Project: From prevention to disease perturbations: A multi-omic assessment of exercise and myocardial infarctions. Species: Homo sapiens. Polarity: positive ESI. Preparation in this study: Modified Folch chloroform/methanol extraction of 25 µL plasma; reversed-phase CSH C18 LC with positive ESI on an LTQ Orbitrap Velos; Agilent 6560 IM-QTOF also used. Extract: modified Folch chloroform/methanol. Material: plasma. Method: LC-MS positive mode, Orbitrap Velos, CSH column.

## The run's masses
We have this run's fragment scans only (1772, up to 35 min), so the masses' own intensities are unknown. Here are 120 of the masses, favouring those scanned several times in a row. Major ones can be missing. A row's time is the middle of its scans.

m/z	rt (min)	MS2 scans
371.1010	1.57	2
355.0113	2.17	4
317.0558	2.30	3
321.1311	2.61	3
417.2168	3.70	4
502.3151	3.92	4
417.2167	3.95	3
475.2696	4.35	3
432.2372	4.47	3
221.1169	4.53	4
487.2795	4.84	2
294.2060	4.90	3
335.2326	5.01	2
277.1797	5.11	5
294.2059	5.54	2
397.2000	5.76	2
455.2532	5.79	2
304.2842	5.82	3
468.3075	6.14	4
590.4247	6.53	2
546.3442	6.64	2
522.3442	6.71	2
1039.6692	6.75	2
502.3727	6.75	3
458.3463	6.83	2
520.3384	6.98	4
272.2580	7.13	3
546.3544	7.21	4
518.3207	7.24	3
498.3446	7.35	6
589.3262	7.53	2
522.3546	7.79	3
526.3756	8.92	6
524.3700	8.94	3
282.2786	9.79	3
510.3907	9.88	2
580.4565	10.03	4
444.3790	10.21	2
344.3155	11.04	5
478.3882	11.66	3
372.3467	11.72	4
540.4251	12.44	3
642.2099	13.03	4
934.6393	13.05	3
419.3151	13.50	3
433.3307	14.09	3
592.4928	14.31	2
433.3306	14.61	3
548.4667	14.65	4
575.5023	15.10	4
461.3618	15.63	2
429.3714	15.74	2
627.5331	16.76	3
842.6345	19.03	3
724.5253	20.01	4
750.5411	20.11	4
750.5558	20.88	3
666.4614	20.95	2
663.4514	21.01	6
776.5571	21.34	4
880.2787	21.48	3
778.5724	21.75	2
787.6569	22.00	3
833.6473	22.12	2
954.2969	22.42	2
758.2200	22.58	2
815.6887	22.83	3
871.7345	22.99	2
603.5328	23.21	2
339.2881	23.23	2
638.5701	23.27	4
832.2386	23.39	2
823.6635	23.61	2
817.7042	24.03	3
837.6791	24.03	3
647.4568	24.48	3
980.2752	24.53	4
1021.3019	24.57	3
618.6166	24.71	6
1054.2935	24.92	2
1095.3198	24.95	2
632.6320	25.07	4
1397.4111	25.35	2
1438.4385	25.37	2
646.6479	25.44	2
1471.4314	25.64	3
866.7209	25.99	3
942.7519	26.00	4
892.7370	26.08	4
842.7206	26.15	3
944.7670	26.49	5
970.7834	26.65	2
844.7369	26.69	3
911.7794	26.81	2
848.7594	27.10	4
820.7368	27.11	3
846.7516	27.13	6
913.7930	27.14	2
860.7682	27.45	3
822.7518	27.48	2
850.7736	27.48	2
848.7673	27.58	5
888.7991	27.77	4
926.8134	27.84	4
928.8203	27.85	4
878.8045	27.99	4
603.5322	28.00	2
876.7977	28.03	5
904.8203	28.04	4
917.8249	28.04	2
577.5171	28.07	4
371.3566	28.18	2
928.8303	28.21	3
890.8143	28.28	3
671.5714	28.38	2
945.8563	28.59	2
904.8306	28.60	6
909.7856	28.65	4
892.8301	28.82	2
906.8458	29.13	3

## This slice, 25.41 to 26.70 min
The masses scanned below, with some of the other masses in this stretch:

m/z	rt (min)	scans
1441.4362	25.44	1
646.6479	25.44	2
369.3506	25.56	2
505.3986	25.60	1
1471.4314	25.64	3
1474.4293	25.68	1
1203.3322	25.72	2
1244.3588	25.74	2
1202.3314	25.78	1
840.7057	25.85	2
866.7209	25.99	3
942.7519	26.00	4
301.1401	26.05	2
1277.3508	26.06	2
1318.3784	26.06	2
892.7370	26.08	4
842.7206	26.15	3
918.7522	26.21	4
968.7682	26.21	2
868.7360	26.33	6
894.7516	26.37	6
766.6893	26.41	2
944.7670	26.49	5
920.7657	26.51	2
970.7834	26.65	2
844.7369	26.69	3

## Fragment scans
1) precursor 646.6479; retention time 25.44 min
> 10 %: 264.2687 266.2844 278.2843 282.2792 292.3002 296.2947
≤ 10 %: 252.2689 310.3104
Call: ceramide; Cer 43:1;O2; C43H85NO3; [M+H-H2O]+.
Peak assignments: m/z 296.2947 C19H38NO+; m/z 292.3002 C20H38N+; m/z 282.2792 C18H36NO+; m/z 278.2843 C19H36N+; m/z 266.2844 C18H36N+; m/z 264.2687 C18H34N+; m/z 252.2689 C17H34N+

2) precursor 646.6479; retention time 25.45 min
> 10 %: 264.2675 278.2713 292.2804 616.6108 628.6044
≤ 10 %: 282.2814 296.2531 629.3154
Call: Cer 18:1;O2/25:0, C43H85NO3, [M+H-H2O]+; ceramide by its class-specific fragments. Double-bond positions are not determined.
Peak assignments: m/z 264.2675 C18H34N+

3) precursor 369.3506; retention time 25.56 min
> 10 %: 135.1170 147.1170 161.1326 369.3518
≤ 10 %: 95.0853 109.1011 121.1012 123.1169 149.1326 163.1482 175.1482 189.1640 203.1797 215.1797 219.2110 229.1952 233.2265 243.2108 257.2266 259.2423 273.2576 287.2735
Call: Ion formula C27H45+; adduct and structure open. Estimated probability 1.00. Class: Steroids and steroid derivatives.
Peak assignments: m/z 369.3518 C27H45+ (precursor); m/z 287.2735 C21H35+ (loss of C6H10); m/z 273.2576 C20H33+ (loss of C7H12); m/z 259.2423 C19H31+; m/z 257.2266 C19H29+; m/z 243.2108 C18H27+; m/z 233.2265 C17H29+; m/z 229.1952 C17H25+; m/z 219.2110 C16H27+; m/z 215.1797 C16H23+; m/z 203.1797 C15H23+; m/z 189.1640 C14H21+; m/z 175.1482 C13H19+; m/z 163.1482 C12H19+; m/z 161.1326 C12H17+; m/z 149.1326 C11H17+; m/z 147.1170 C11H15+; m/z 135.1170 C10H15+; m/z 123.1169 C9H15+; m/z 121.1012 C9H13+; m/z 109.1011 C8H13+; m/z 95.0853 C7H11+

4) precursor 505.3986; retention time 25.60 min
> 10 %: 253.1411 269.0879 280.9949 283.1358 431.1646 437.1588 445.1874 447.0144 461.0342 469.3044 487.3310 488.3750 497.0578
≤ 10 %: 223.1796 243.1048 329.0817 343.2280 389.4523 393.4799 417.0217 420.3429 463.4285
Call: Best ion formula, uncertain: C30H53N2O4+. This scan alone may not settle the call. Some main peaks are unassigned, so the spectrum may be mixed.

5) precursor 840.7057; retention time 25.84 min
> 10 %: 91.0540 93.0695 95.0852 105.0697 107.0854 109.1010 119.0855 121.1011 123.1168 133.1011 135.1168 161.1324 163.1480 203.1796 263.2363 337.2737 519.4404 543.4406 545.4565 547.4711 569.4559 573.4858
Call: [M+NH4]+ of TG 50:6, C53H90O6 (rule-based lipid annotation). Only the total of carbons and double bonds is known.
Peak assignments: m/z 573.4858 C37H65O4+; m/z 569.4559 C37H61O4+; m/z 547.4711 C35H63O4+; m/z 545.4565 C35H61O4+; m/z 543.4406 C35H59O4+; m/z 519.4404 C33H59O4+; m/z 337.2737 C21H37O3+; m/z 263.2363 C18H31O+; m/z 203.1796 C15H23+; m/z 163.1480 C12H19+; m/z 161.1324 C12H17+; m/z 135.1168 C10H15+; m/z 133.1011 C10H13+; m/z 123.1168 C9H15+; m/z 121.1011 C9H13+; m/z 119.0855 C9H11+; m/z 109.1010 C8H13+; m/z 107.0854 C8H11+; m/z 105.0697 C8H9+; m/z 95.0852 C7H11+; m/z 93.0695 C7H9+; m/z 91.0540 C7H7+

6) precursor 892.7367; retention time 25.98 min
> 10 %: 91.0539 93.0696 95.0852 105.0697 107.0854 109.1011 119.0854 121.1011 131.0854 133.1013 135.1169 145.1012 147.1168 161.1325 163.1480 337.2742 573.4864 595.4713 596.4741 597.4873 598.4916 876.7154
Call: Ion formula C57H98NO6+; adduct and structure open. Estimated probability 1.00. Class: Glycerolipids.
Peak assignments: m/z 876.7154 C57H96O6+•; m/z 597.4873 C39H65O4+; m/z 595.4713 C39H63O4+; m/z 573.4864 C37H65O4+; m/z 337.2742 C21H37O3+; m/z 163.1480 C12H19+; m/z 161.1325 C12H17+; m/z 147.1168 C11H15+; m/z 145.1012 C11H13+; m/z 135.1169 C10H15+; m/z 133.1013 C10H13+; m/z 131.0854 C10H11+; m/z 121.1011 C9H13+; m/z 119.0854 C9H11+; m/z 109.1011 C8H13+; m/z 107.0854 C8H11+; m/z 105.0697 C8H9+; m/z 95.0852 C7H11+; m/z 93.0696 C7H9+; m/z 91.0539 C7H7+

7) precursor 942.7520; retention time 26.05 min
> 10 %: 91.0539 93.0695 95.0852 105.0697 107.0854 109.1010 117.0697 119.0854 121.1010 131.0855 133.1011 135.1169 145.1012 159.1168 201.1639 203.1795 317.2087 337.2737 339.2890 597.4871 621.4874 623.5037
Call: triacylglycerol; TG 58:11; C61H96O6; [M+NH4]+. Sum composition; the individual chains are not resolved.
Peak assignments: m/z 623.5037 C41H67O4+; m/z 621.4874 C41H65O4+; m/z 597.4871 C39H65O4+; m/z 339.2890 C21H39O3+; m/z 337.2737 C21H37O3+; m/z 203.1795 C15H23+; m/z 201.1639 C15H21+; m/z 159.1168 C12H15+; m/z 145.1012 C11H13+; m/z 135.1169 C10H15+; m/z 133.1011 C10H13+; m/z 131.0855 C10H11+; m/z 121.1010 C9H13+; m/z 119.0854 C9H11+; m/z 117.0697 C9H9+; m/z 109.1010 C8H13+; m/z 107.0854 C8H11+; m/z 105.0697 C8H9+; m/z 95.0852 C7H11+; m/z 93.0695 C7H9+; m/z 91.0539 C7H7+

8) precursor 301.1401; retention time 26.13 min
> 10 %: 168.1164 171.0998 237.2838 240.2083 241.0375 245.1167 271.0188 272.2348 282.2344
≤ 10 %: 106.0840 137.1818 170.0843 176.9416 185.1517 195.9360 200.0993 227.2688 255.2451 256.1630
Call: Ion formula C16H22NaO4+; adduct and structure open. Estimated probability 0.90.
Possible structures for C16H22O4 [M+Na]+ (probability): Dibutyl phthalate, CCCCOC(=O)c1ccccc1C(=O)OCCCC 0.23; MEHP, CCCCC(CC)COC(=O)c1ccccc1C(=O)O 0.07; not listed 0.70
Peak assignments: m/z 245.1167 C15H17O3+; m/z 171.0998 C7H16NaO3+

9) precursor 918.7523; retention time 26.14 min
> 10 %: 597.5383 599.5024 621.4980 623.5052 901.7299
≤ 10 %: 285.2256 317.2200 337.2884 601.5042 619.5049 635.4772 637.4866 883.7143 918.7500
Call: Ion formula C59H100NO6+; adduct and structure open. Estimated probability 0.93. Class: Glycerolipids. This scan alone may not settle the call.
Peak assignments: m/z 918.7500 C59H100NO6+ (precursor); m/z 901.7299 C59H97O6+ (loss of NH3); m/z 883.7143 C59H95O5+ (loss of H2O + NH3); m/z 623.5052 C41H67O4+; m/z 621.4980 C37H67NO6+•; m/z 599.5024 C39H67O4+; m/z 597.5383 C44H69+; m/z 337.2884 C25H37+

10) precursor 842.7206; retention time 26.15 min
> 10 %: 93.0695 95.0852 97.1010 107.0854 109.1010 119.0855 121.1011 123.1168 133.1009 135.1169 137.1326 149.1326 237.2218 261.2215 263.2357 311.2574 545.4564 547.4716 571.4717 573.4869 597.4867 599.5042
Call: Lipid: TG 50:5 (C53H92O6, [M+NH4]+).
Peak assignments: m/z 599.5042 C39H67O4+; m/z 597.4867 C39H65O4+; m/z 573.4869 C37H65O4+; m/z 571.4717 C37H63O4+; m/z 547.4716 C35H63O4+; m/z 545.4564 C35H61O4+; m/z 311.2574 C19H35O3+; m/z 263.2357 C18H31O+; m/z 261.2215 C18H29O+; m/z 237.2218 C16H29O+; m/z 149.1326 C11H17+; m/z 137.1326 C10H17+; m/z 135.1169 C10H15+; m/z 133.1009 C10H13+; m/z 123.1168 C9H15+; m/z 121.1011 C9H13+; m/z 119.0855 C9H11+; m/z 109.1010 C8H13+; m/z 107.0854 C8H11+; m/z 97.1010 C7H13+; m/z 95.0852 C7H11+; m/z 93.0695 C7H9+

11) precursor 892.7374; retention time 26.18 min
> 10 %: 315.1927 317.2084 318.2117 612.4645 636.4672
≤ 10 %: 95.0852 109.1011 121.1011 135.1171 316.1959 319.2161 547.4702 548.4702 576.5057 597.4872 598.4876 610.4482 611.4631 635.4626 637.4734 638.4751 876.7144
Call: Ion formula C57H98NO6+; adduct and structure open. This scan alone may not settle the call.

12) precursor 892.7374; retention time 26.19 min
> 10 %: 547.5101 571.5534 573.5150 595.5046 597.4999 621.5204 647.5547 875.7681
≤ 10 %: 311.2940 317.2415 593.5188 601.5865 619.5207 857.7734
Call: Best ion formula, uncertain: C57H98NO6+.

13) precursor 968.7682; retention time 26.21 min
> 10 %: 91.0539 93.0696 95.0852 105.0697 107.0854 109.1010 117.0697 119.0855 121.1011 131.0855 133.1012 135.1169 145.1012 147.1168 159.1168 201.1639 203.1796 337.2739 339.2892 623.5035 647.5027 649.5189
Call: Level 3: TG 60:12 | C63H98O6 | [M+NH4]+.
Peak assignments: m/z 649.5189 C43H69O4+; m/z 647.5027 C43H67O4+; m/z 623.5035 C41H67O4+; m/z 339.2892 C21H39O3+; m/z 337.2739 C21H37O3+; m/z 203.1796 C15H23+; m/z 201.1639 C15H21+; m/z 159.1168 C12H15+; m/z 147.1168 C11H15+; m/z 145.1012 C11H13+; m/z 135.1169 C10H15+; m/z 133.1012 C10H13+; m/z 131.0855 C10H11+; m/z 121.1011 C9H13+; m/z 119.0855 C9H11+; m/z 117.0697 C9H9+; m/z 109.1010 C8H13+; m/z 107.0854 C8H11+; m/z 105.0697 C8H9+; m/z 95.0852 C7H11+; m/z 93.0696 C7H9+; m/z 91.0539 C7H7+

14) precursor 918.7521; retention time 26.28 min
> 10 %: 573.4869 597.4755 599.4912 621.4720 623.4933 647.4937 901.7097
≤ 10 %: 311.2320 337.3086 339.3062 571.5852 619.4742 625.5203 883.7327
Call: Ion formula C59H100NO6+; adduct and structure open. Estimated probability 0.97. Class: Glycerolipids.
Peak assignments: m/z 625.5203 C41H69O4+; m/z 621.4720 C40H63NO4+•; m/z 599.4912 C38H65NO4+•; m/z 597.4755 C38H63NO4+•; m/z 573.4869 C37H65O4+; m/z 337.3086 C22H41O2+

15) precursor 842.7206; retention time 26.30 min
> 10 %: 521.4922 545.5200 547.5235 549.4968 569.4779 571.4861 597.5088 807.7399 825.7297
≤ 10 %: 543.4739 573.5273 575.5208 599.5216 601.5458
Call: Best ion formula, uncertain: C53H96NO6+.

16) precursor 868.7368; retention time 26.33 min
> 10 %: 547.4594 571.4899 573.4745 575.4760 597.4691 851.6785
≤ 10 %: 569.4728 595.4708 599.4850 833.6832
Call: Ion formula C55H98NO6+; adduct and structure open. This scan alone may not settle the call. Some main peaks are unassigned, so the spectrum may be mixed.

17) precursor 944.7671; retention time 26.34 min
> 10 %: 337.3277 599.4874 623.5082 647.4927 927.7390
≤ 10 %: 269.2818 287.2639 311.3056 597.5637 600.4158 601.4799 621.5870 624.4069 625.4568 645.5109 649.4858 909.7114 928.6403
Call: Ion formula C61H102NO6+; adduct and structure open. Estimated probability 0.98. Class: Glycerolipids. This scan alone may not settle the call.
Peak assignments: m/z 927.7390 C61H99O6+ (loss of NH3); m/z 647.4927 C42H65NO4+•; m/z 599.4874 C38H65NO4+•

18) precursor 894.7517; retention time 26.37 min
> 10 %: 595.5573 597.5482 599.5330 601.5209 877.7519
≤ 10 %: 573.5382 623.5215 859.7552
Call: Best ion formula, uncertain: C57H100NO6+. Estimated probability 0.80.
Peak assignments: m/z 877.7519 C57H99NO5+•; m/z 597.5482 C40H71NO2+•

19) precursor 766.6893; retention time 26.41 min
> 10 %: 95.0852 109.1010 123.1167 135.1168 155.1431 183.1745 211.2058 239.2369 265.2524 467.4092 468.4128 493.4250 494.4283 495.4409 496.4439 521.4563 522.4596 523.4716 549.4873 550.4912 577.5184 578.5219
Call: [M+NH4]+ of TG 44:1, C47H88O6 (rule-based lipid annotation).
Peak assignments: m/z 577.5184 C37H69O4+; m/z 549.4873 C35H65O4+; m/z 523.4716 C33H63O4+; m/z 521.4563 C33H61O4+; m/z 495.4409 C31H59O4+; m/z 493.4250 C31H57O4+; m/z 467.4092 C29H55O4+; m/z 265.2524 C18H33O+; m/z 239.2369 C16H31O+; m/z 211.2058 C14H27O+; m/z 183.1745 C12H23O+; m/z 155.1431 C10H19O+; m/z 135.1168 C10H15+; m/z 123.1167 C9H15+; m/z 109.1010 C8H13+; m/z 95.0852 C7H11+

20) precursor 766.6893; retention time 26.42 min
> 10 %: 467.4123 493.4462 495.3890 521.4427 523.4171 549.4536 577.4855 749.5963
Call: Best ion formula, uncertain: C47H92NO6+.

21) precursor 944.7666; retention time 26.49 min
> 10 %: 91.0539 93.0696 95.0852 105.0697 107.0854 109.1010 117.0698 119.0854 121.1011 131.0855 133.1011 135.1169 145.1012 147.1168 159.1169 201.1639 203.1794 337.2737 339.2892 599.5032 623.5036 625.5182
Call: Level 3: TG 58:10 | C61H98O6 | [M+NH4]+.
Peak assignments: m/z 625.5182 C41H69O4+; m/z 623.5036 C41H67O4+; m/z 599.5032 C39H67O4+; m/z 339.2892 C21H39O3+; m/z 337.2737 C21H37O3+; m/z 203.1794 C15H23+; m/z 201.1639 C15H21+; m/z 159.1169 C12H15+; m/z 147.1168 C11H15+; m/z 145.1012 C11H13+; m/z 135.1169 C10H15+; m/z 133.1011 C10H13+; m/z 131.0855 C10H11+; m/z 121.1011 C9H13+; m/z 119.0854 C9H11+; m/z 117.0698 C9H9+; m/z 109.1010 C8H13+; m/z 107.0854 C8H11+; m/z 105.0697 C8H9+; m/z 95.0852 C7H11+; m/z 93.0696 C7H9+; m/z 91.0539 C7H7+

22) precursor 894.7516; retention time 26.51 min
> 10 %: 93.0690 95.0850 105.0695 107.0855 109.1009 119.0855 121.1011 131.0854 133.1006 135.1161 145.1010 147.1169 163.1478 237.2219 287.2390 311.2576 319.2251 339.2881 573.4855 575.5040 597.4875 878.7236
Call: Ion formula C57H100NO6+; adduct and structure open. Estimated probability 0.99. Class: Glycerolipids.
Peak assignments: m/z 878.7236 C56H96NO6+ (loss of CH4); m/z 597.4875 C39H65O4+; m/z 575.5040 C37H67O4+; m/z 573.4855 C37H65O4+; m/z 339.2881 C21H39O3+; m/z 319.2251 C20H31O3+; m/z 311.2576 C19H35O3+; m/z 237.2219 C16H29O+; m/z 163.1478 C12H19+; m/z 147.1169 C11H15+; m/z 145.1010 C11H13+; m/z 135.1161 C10H15+; m/z 133.1006 C10H13+; m/z 131.0854 C10H11+; m/z 121.1011 C9H13+; m/z 119.0855 C9H11+; m/z 109.1009 C8H13+; m/z 107.0855 C8H11+; m/z 105.0695 C8H9+; m/z 95.0850 C7H11+; m/z 93.0690 C7H9+

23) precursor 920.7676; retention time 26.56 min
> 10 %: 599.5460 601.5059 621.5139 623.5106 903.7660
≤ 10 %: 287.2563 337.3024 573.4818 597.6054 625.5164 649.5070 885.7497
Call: Best ion formula, uncertain: C59H102NO6+. Estimated probability 0.88.
Peak assignments: m/z 903.7660 C59H101NO5+•; m/z 623.5106 C37H69NO6+•; m/z 601.5059 C38H67NO4+•

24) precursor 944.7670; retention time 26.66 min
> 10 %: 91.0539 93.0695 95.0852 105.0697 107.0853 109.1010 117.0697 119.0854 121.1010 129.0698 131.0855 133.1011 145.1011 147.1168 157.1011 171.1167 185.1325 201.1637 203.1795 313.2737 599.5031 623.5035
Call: Lipid: TG 58:10 (C61H98O6, [M+NH4]+).
Peak assignments: m/z 623.5035 C41H67O4+; m/z 599.5031 C39H67O4+; m/z 313.2737 C19H37O3+; m/z 203.1795 C15H23+; m/z 201.1637 C15H21+; m/z 185.1325 C14H17+; m/z 171.1167 C13H15+; m/z 157.1011 C12H13+; m/z 147.1168 C11H15+; m/z 145.1011 C11H13+; m/z 133.1011 C10H13+; m/z 131.0855 C10H11+; m/z 129.0698 C10H9+; m/z 121.1010 C9H13+; m/z 119.0854 C9H11+; m/z 117.0697 C9H9+; m/z 109.1010 C8H13+; m/z 107.0853 C8H11+; m/z 105.0697 C8H9+; m/z 95.0852 C7H11+; m/z 93.0695 C7H9+; m/z 91.0539 C7H7+

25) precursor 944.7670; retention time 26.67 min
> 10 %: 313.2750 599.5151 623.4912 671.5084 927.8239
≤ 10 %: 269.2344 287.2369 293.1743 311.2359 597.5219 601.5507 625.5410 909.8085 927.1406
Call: Ion formula C61H102NO6+; adduct and structure open.

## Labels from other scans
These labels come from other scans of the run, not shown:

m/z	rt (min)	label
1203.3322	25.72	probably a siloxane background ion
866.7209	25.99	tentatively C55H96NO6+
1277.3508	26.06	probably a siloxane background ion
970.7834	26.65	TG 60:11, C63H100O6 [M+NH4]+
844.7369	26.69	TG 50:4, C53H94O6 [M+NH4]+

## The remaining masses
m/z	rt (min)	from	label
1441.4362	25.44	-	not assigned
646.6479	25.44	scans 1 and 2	Cer 43:1;O2, C43H85NO3 [M+H-H2O]+
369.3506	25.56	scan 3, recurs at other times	C27H45+ (perhaps background, or a peak's tail)
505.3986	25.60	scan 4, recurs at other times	tentatively C30H53N2O4+ (the spectrum may be mixed) (perhaps background, or a peak's tail)
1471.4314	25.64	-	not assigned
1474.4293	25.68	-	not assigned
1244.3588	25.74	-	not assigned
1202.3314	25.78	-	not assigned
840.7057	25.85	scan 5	TG 50:6, C53H90O6 [M+NH4]+
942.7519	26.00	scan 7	TG 58:11, C61H96O6 [M+NH4]+
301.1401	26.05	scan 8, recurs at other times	C16H22NaO4+ (perhaps background, or a peak's tail)
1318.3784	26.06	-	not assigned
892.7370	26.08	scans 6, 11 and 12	C57H98NO6+
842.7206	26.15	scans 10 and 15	TG 50:5, C53H92O6 [M+NH4]+
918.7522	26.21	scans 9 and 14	probably C59H100NO6+
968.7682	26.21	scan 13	TG 60:12, C63H98O6 [M+NH4]+
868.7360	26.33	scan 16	probably C55H98NO6+ (the spectrum may be mixed)
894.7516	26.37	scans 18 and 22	tentatively C57H100NO6+
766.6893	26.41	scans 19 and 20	TG 44:1, C47H88O6 [M+NH4]+
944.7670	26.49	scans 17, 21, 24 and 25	TG 58:10, C61H98O6 [M+NH4]+
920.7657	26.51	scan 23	tentatively C59H102NO6+